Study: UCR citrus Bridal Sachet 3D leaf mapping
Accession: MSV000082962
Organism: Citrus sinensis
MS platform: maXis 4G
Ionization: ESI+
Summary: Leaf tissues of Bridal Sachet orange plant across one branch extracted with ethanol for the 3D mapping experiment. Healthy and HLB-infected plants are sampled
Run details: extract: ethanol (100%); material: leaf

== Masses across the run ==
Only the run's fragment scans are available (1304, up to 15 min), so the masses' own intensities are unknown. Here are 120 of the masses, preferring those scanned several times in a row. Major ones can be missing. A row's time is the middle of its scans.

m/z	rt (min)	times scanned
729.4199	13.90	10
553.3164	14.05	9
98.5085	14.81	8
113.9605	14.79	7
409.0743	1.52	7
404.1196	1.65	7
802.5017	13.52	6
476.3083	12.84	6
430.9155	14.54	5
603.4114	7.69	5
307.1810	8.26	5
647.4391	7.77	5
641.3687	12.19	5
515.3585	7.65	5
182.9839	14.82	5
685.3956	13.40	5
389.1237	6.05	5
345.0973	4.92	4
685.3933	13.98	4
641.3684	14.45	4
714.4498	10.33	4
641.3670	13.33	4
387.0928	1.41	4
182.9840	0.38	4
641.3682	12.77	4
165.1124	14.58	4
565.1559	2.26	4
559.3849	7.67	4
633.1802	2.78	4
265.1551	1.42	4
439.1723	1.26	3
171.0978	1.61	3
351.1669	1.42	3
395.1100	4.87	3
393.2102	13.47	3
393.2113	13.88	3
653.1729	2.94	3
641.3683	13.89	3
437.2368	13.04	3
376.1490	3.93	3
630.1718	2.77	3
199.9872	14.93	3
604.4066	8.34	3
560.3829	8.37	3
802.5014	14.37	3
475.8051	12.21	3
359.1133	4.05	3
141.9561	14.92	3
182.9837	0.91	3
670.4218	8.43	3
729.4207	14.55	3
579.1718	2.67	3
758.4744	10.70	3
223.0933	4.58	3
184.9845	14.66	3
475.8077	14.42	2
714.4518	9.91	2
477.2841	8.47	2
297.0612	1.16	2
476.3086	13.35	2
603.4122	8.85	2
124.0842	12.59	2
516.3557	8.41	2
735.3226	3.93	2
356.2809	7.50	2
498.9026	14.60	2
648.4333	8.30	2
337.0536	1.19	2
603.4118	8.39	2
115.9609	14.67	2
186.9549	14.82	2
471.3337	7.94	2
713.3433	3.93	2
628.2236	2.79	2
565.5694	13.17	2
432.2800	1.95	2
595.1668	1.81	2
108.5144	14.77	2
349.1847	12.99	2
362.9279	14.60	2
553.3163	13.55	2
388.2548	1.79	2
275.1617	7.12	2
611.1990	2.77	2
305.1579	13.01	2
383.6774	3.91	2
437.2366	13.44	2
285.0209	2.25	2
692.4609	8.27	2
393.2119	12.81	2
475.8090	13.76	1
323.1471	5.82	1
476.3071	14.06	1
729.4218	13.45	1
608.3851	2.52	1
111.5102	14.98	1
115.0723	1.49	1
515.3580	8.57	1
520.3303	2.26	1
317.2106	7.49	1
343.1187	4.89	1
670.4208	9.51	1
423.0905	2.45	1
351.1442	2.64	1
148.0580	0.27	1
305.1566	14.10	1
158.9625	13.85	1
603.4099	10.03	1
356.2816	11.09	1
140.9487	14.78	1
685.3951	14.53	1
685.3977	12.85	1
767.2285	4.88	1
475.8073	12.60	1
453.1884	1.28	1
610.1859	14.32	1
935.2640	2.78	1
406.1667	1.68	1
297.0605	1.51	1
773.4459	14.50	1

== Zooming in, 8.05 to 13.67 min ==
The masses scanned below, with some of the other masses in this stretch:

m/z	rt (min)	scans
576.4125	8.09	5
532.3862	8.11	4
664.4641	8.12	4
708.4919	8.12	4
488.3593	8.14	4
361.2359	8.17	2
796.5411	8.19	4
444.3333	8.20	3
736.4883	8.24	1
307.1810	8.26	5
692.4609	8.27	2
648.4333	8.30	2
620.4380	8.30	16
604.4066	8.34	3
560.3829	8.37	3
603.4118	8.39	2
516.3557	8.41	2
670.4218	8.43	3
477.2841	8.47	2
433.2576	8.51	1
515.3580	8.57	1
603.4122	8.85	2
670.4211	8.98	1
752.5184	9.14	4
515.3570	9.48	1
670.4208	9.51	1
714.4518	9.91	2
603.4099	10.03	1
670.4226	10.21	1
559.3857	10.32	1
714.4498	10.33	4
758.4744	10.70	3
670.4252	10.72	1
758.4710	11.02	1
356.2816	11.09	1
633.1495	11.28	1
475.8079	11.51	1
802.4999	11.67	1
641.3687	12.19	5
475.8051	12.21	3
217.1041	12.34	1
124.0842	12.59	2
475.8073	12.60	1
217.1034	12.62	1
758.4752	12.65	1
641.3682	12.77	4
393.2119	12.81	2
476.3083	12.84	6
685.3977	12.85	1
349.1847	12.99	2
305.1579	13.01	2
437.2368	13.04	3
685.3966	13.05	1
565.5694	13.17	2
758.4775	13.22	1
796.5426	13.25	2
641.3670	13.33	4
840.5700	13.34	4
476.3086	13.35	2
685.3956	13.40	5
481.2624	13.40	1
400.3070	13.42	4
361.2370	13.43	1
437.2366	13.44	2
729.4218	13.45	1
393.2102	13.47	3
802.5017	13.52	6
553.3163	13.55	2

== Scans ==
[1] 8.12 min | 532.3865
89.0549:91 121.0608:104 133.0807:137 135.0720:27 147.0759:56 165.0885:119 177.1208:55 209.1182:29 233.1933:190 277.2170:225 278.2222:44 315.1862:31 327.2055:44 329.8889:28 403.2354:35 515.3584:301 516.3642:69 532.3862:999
The ion is C28H54NO8+. This scan alone may not settle the call.

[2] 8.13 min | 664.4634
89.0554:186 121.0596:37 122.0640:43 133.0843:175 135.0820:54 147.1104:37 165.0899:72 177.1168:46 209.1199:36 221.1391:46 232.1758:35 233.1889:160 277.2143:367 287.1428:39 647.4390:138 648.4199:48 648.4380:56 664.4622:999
Tentative composition C34H66NO11+. (p = 0.58).
Possible structures for C34H62O11 [M+NH4]+ (probability):
Oxtoxynol-10, CC(C)(C)CC(C)(C)c1ccc(OCCOCCOCCOCCOCCOCCOCCOCCOCCOCCO)cc1 0.15
CCCCCCCCc1ccc(OCCOCCOCCOCCOCCOCCOCCOCCOCCOCCO)cc1 0.08
CC(C)(C)c1ccc(OCCOCCOCCOCCOCCOCCOCCOCCOCCOCCO)c(C(C)(C)C)c1 0.08
something else 0.69
Fragment ions:
664.4622 = C34H66NO11+ (precursor)
647.4390 = C34H63O11+
287.1428 = C21H19O+
277.2143 = C18H29O2+
221.1391 = C10H21O5+

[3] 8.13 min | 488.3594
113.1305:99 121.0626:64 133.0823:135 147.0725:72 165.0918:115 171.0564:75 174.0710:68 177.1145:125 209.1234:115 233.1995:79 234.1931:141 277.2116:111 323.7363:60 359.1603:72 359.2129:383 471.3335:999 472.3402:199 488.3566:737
[M+NH4]+ of C26H46O7; best candidate, uncertain: CC(C)(C)CC(C)(C)c1ccc(OCCOCCOCCOCCOCCOCCO)cc1. (p = 0.69). Likely class: Benzene and substituted derivatives. This scan alone may not settle the call.
Possible structures for C26H46O7 [M+NH4]+ (probability):
CC(C)(C)CC(C)(C)c1ccc(OCCOCCOCCOCCOCCOCCO)cc1 0.69
something else 0.31
Fragment ions:
488.3566 = C26H50NO7+ (precursor)
471.3335 = C26H47O7+

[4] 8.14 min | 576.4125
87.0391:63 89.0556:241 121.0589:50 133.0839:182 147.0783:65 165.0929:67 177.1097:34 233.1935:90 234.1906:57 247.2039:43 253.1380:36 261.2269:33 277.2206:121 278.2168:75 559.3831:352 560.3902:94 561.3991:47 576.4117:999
The ion is C30H58NO9+. This scan alone may not settle the call.

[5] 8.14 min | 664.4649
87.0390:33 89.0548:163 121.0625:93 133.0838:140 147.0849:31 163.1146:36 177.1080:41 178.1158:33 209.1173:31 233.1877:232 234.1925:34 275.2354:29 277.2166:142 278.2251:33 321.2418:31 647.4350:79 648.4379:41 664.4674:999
Tentative composition C34H66NO11+.

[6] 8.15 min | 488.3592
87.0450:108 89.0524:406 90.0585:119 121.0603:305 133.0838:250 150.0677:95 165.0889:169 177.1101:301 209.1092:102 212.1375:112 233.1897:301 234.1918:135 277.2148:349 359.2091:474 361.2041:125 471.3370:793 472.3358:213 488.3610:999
The ion is C26H50NO7+. This scan alone may not settle the call.

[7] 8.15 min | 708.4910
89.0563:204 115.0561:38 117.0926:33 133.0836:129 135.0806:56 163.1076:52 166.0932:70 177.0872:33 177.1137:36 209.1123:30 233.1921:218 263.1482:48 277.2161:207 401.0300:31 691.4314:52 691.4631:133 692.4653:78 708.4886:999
The ion is C36H70NO12+. This scan alone may not settle the call.

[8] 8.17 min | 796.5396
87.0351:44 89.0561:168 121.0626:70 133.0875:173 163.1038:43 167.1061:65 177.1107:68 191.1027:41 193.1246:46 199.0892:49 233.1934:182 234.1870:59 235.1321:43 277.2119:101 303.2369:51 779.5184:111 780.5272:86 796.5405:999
Tentative composition C40H78NO14+. This scan alone may not settle the call.

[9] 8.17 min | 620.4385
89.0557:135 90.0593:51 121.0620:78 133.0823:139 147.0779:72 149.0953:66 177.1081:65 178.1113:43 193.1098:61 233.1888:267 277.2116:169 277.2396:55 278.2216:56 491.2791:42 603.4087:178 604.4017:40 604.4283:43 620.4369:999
Tentative composition C32H62NO10+. (p = 0.84). Likely class: Phenol ethers.
Fragment ions:
620.4369 = C32H62NO10+ (precursor)
604.4017 = C31H58NO10+
603.4087 = C32H59O10+
491.2791 = C24H43O10+
149.0953 = C10H13O+

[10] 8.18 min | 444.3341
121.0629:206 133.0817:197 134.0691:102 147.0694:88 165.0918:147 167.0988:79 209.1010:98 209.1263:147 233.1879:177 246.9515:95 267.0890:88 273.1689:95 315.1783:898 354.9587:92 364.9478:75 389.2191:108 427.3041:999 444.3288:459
[M+NH4]+ of C24H42O6, probably CC(C)(C)CC(C)(C)c1ccc(OCCOCCOCCOCCOCCO)cc1. (p = 0.72). Likely class: Benzene and substituted derivatives. This scan alone may not settle the call.
Possible structures for C24H42O6 [M+NH4]+ (probability):
CC(C)(C)CC(C)(C)c1ccc(OCCOCCOCCOCCOCCO)cc1 0.72
something else 0.28
Fragment ions:
444.3288 = C24H46NO6+ (precursor)
427.3041 = C24H43O6+
315.1783 = C16H27O6+ (*c1ccc(OCCOCCOCCOCCOCCO)cc1)
273.1689 = C14H25O5+
209.1010 = C8H17O6+

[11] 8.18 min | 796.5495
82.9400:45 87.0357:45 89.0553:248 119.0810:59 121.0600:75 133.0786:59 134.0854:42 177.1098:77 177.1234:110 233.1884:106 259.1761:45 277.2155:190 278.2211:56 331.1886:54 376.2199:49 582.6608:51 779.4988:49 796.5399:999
Tentative composition C40H78NO14+. This scan alone may not settle the call.

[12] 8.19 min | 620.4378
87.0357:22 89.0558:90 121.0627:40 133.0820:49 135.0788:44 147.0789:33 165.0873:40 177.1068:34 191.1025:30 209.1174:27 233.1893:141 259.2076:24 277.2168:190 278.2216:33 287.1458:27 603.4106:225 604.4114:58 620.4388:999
[M+NH4]+ of C32H58O10; best candidate, uncertain: Igepal CA, CC(C)(C)CC(C)(C)c1ccc(OCCOCCOCCOCCOCCOCCOCCOCCOCCO)cc1. (p = 0.55). Likely class: Benzene and substituted derivatives.
Possible structures for C32H58O10 [M+NH4]+ (probability):
Igepal CA, CC(C)(C)CC(C)(C)c1ccc(OCCOCCOCCOCCOCCOCCOCCOCCOCCO)cc1 0.55
CCCCCCCCc1ccc(OCCOCCOCCOCCOCCOCCOCCOCCOCCO)cc1 0.13
something else 0.32
Fragment ions:
620.4388 = C32H62NO10+ (precursor)
603.4106 = C32H59O10+
287.1458 = C14H23O6+
277.2168 = C18H29O2+
209.1174 = C12H17O3+
147.0789 = C10H11O+
135.0788 = C9H11O+

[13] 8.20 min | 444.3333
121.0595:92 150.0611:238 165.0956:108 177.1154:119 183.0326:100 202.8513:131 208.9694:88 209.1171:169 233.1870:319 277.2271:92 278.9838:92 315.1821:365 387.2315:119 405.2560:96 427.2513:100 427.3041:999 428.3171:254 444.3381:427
[M+NH4]+ of C24H42O6, probably CC(C)(C)CC(C)(C)c1ccc(OCCOCCOCCOCCOCCO)cc1. (p = 0.72). Likely class: Benzene and substituted derivatives. This scan alone may not settle the call.
Possible structures for C24H42O6 [M+NH4]+ (probability):
CC(C)(C)CC(C)(C)c1ccc(OCCOCCOCCOCCOCCO)cc1 0.72
something else 0.28
Fragment ions:
427.3041 = C24H43O6+
315.1821 = C16H27O6+ (*c1ccc(OCCOCCOCCOCCOCCO)cc1)
209.1171 = C12H17O3+

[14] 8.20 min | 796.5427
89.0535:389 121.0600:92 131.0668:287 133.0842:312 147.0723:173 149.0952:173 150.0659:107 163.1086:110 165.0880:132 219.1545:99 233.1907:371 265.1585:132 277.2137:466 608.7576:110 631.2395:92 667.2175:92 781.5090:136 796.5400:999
Tentative composition C40H78NO14+. This scan alone may not settle the call.

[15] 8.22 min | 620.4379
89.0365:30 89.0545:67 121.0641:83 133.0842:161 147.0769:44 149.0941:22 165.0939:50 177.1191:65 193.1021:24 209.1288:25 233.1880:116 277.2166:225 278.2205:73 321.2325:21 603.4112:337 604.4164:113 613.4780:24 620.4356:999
[M+NH4]+ of C32H58O10; best candidate, uncertain: Igepal CA, CC(C)(C)CC(C)(C)c1ccc(OCCOCCOCCOCCOCCOCCOCCOCCOCCO)cc1. (p = 0.55). Likely class: Benzene and substituted derivatives.
Possible structures for C32H58O10 [M+NH4]+ (probability):
Igepal CA, CC(C)(C)CC(C)(C)c1ccc(OCCOCCOCCOCCOCCOCCOCCOCCOCCO)cc1 0.55
CCCCCCCCc1ccc(OCCOCCOCCOCCOCCOCCOCCOCCOCCO)cc1 0.13
something else 0.32
Fragment ions:
620.4356 = C32H62NO10+ (precursor)
603.4112 = C32H59O10+
277.2166 = C18H29O2+
193.1021 = C15H13+
149.0941 = C10H13O+

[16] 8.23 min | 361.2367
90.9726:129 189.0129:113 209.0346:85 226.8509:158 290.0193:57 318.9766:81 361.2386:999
Tentative composition C22H33O4+. This scan alone may not settle the call.

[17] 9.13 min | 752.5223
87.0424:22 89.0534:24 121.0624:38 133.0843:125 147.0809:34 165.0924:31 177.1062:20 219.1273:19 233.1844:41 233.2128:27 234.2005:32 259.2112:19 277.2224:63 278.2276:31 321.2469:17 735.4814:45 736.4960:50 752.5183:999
Tentative composition C38H74NO13+. This scan alone may not settle the call. (p = 0.85).
Fragment ions:
752.5183 = C38H74NO13+ (precursor)
735.4814 = C38H71O13+
147.0809 = C10H11O+
87.0424 = C4H7O2+

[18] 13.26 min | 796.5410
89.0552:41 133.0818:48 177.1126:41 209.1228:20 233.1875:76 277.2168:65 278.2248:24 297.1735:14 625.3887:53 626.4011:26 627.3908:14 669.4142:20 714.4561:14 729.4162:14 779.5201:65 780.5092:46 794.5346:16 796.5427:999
Tentative composition C40H78NO14+.

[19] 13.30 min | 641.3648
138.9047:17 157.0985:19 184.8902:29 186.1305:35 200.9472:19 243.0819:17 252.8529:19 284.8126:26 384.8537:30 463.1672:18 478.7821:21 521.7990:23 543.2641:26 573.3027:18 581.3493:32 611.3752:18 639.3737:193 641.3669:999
The ion is C32H58KO10+. This ion alone may not settle the call.

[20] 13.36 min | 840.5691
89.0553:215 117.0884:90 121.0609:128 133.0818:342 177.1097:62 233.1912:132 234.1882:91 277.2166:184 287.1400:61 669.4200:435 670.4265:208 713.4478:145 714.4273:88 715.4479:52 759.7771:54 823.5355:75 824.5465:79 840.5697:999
The ion is C42H82NO15+. This scan alone may not settle the call.

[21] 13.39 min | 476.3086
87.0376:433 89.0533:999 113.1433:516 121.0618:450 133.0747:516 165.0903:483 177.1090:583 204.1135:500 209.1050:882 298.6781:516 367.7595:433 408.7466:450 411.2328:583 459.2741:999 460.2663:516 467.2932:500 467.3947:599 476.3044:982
Tentative composition C20H46NO11+. This scan alone may not settle the call. Some main peaks are unassigned, so the spectrum may be mixed.

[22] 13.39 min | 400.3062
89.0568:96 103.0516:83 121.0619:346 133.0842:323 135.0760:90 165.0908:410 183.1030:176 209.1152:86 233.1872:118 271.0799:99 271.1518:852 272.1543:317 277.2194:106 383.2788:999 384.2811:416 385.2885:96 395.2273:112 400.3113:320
[M+NH4]+ of C22H38O5; best candidate, uncertain: Triton X-45(n=4), CC(C)(C)CC(C)(C)c1ccc(OCCOCCOCCOCCO)cc1. (p = 0.52). Likely class: Benzene and substituted derivatives. This scan alone may not settle the call.
Possible structures for C22H38O5 [M+NH4]+ (probability):
Triton X-45(n=4), CC(C)(C)CC(C)(C)c1ccc(OCCOCCOCCOCCO)cc1 0.52
something else 0.48
Fragment ions:
383.2788 = C22H39O5+
271.1518 = C14H23O5+
209.1152 = C12H17O3+

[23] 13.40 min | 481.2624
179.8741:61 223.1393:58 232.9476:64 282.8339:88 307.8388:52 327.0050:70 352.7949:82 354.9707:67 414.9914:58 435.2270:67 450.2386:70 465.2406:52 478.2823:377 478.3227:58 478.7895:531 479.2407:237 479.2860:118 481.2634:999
Tentative composition C20H42NaO11+. This ion alone may not settle the call. Some main peaks are unassigned, so the spectrum may be mixed.

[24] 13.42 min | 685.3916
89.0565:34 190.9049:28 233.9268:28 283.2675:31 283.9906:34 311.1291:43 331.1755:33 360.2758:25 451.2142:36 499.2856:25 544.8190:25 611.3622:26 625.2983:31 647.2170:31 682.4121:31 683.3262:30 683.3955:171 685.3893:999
The ion is C34H62KO11+. This ion alone may not settle the call.

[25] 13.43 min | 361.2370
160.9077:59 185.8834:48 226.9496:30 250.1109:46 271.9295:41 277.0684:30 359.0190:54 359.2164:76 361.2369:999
The ion is C20H34NaO4+. This ion alone may not settle the call.

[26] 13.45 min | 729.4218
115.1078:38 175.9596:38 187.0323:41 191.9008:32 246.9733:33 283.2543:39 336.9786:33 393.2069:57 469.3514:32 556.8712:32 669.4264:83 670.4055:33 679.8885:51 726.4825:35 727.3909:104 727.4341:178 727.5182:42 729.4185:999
The ion is C36H66KO12+. This ion alone may not settle the call.

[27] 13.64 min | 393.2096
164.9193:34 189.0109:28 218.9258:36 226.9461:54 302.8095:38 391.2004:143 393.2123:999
Tentative composition C16H34NaO9+. This ion alone may not settle the call.

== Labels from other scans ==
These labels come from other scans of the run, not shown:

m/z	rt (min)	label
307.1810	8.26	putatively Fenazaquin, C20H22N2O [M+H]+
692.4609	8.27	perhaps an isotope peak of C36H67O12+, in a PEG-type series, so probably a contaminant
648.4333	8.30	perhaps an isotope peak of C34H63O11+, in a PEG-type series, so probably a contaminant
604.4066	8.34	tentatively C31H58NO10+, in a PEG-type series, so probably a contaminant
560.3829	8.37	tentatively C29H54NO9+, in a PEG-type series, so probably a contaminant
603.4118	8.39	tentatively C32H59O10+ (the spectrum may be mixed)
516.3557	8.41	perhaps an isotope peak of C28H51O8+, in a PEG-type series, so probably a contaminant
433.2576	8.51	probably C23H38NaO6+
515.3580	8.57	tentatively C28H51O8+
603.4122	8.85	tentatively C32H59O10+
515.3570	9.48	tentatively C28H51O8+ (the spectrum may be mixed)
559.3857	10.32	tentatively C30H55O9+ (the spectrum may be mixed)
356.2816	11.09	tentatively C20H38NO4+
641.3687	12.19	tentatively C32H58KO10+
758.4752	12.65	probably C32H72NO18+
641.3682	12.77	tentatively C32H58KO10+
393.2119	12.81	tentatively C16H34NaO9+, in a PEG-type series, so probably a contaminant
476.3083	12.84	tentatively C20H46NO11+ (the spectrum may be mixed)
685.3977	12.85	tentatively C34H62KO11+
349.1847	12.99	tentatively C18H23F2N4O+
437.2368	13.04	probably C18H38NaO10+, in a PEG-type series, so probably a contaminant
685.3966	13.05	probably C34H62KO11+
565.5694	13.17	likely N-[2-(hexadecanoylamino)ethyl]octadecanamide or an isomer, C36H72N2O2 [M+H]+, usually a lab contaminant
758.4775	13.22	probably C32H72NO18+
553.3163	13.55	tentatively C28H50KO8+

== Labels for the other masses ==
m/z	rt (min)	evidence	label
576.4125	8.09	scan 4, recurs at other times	probably C30H58NO9+ (perhaps background, or a peak's tail)
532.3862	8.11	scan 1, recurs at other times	probably C28H54NO8+ (perhaps background, or a peak's tail)
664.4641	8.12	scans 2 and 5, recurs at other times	tentatively C34H66NO11+ (perhaps background, or a peak's tail)
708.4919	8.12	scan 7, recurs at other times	probably C36H70NO12+ (perhaps background, or a peak's tail)
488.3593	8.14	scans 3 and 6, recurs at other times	tentatively CC(C)(C)CC(C)(C)c1ccc(OCCOCCOCCOCCOCCOCCO)cc1, C26H46O7 [M+NH4]+, usually a lab contaminant (perhaps background, or a peak's tail)
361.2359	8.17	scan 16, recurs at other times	tentatively C22H33O4+ (perhaps background, or a peak's tail)
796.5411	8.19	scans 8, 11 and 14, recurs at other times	tentatively C40H78NO14+ (perhaps background, or a peak's tail)
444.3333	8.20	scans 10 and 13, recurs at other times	likely CC(C)(C)CC(C)(C)c1ccc(OCCOCCOCCOCCOCCO)cc1, C24H42O6 [M+NH4]+, usually a lab contaminant (perhaps background, or a peak's tail)
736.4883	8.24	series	likely a PEG-type polymer or detergent, in a series 44.026 Da apart in neutral mass
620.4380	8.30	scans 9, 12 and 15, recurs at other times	tentatively Igepal CA, C32H58O10 [M+NH4]+, usually a lab contaminant (perhaps background, or a peak's tail)
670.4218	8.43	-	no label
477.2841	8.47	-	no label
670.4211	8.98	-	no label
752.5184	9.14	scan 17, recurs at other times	tentatively C38H74NO13+ (perhaps background, or a peak's tail)
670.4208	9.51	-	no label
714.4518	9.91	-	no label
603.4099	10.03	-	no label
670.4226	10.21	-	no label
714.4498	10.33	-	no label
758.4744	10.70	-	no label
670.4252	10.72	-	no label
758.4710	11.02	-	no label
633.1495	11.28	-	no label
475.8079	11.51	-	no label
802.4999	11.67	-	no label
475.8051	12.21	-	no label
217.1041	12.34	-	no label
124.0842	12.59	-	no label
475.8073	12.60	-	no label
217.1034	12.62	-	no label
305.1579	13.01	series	likely a PEG-type polymer or detergent, in a series 44.026 Da apart in neutral mass
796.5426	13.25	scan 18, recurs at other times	tentatively C40H78NO14+ (perhaps background, or a peak's tail)
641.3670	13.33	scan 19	probably C32H58KO10+
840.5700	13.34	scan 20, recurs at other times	probably C42H82NO15+ (perhaps background, or a peak's tail)
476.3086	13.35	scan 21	tentatively C20H46NO11+ (the spectrum may be mixed)
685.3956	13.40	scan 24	probably C34H62KO11+
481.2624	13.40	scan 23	tentatively C20H42NaO11+ (the spectrum may be mixed), in a PEG-type series, so probably a contaminant
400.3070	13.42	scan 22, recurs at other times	tentatively Triton X-45(n=4), C22H38O5 [M+NH4]+, usually a lab contaminant (perhaps background, or a peak's tail)
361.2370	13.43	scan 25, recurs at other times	probably C20H34NaO4+ (perhaps background, or a peak's tail)
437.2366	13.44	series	likely a PEG-type polymer or detergent, in a series 44.026 Da apart in neutral mass
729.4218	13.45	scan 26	probably C36H66KO12+
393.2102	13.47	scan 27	tentatively C16H34NaO9+, in a PEG-type series, so probably a contaminant
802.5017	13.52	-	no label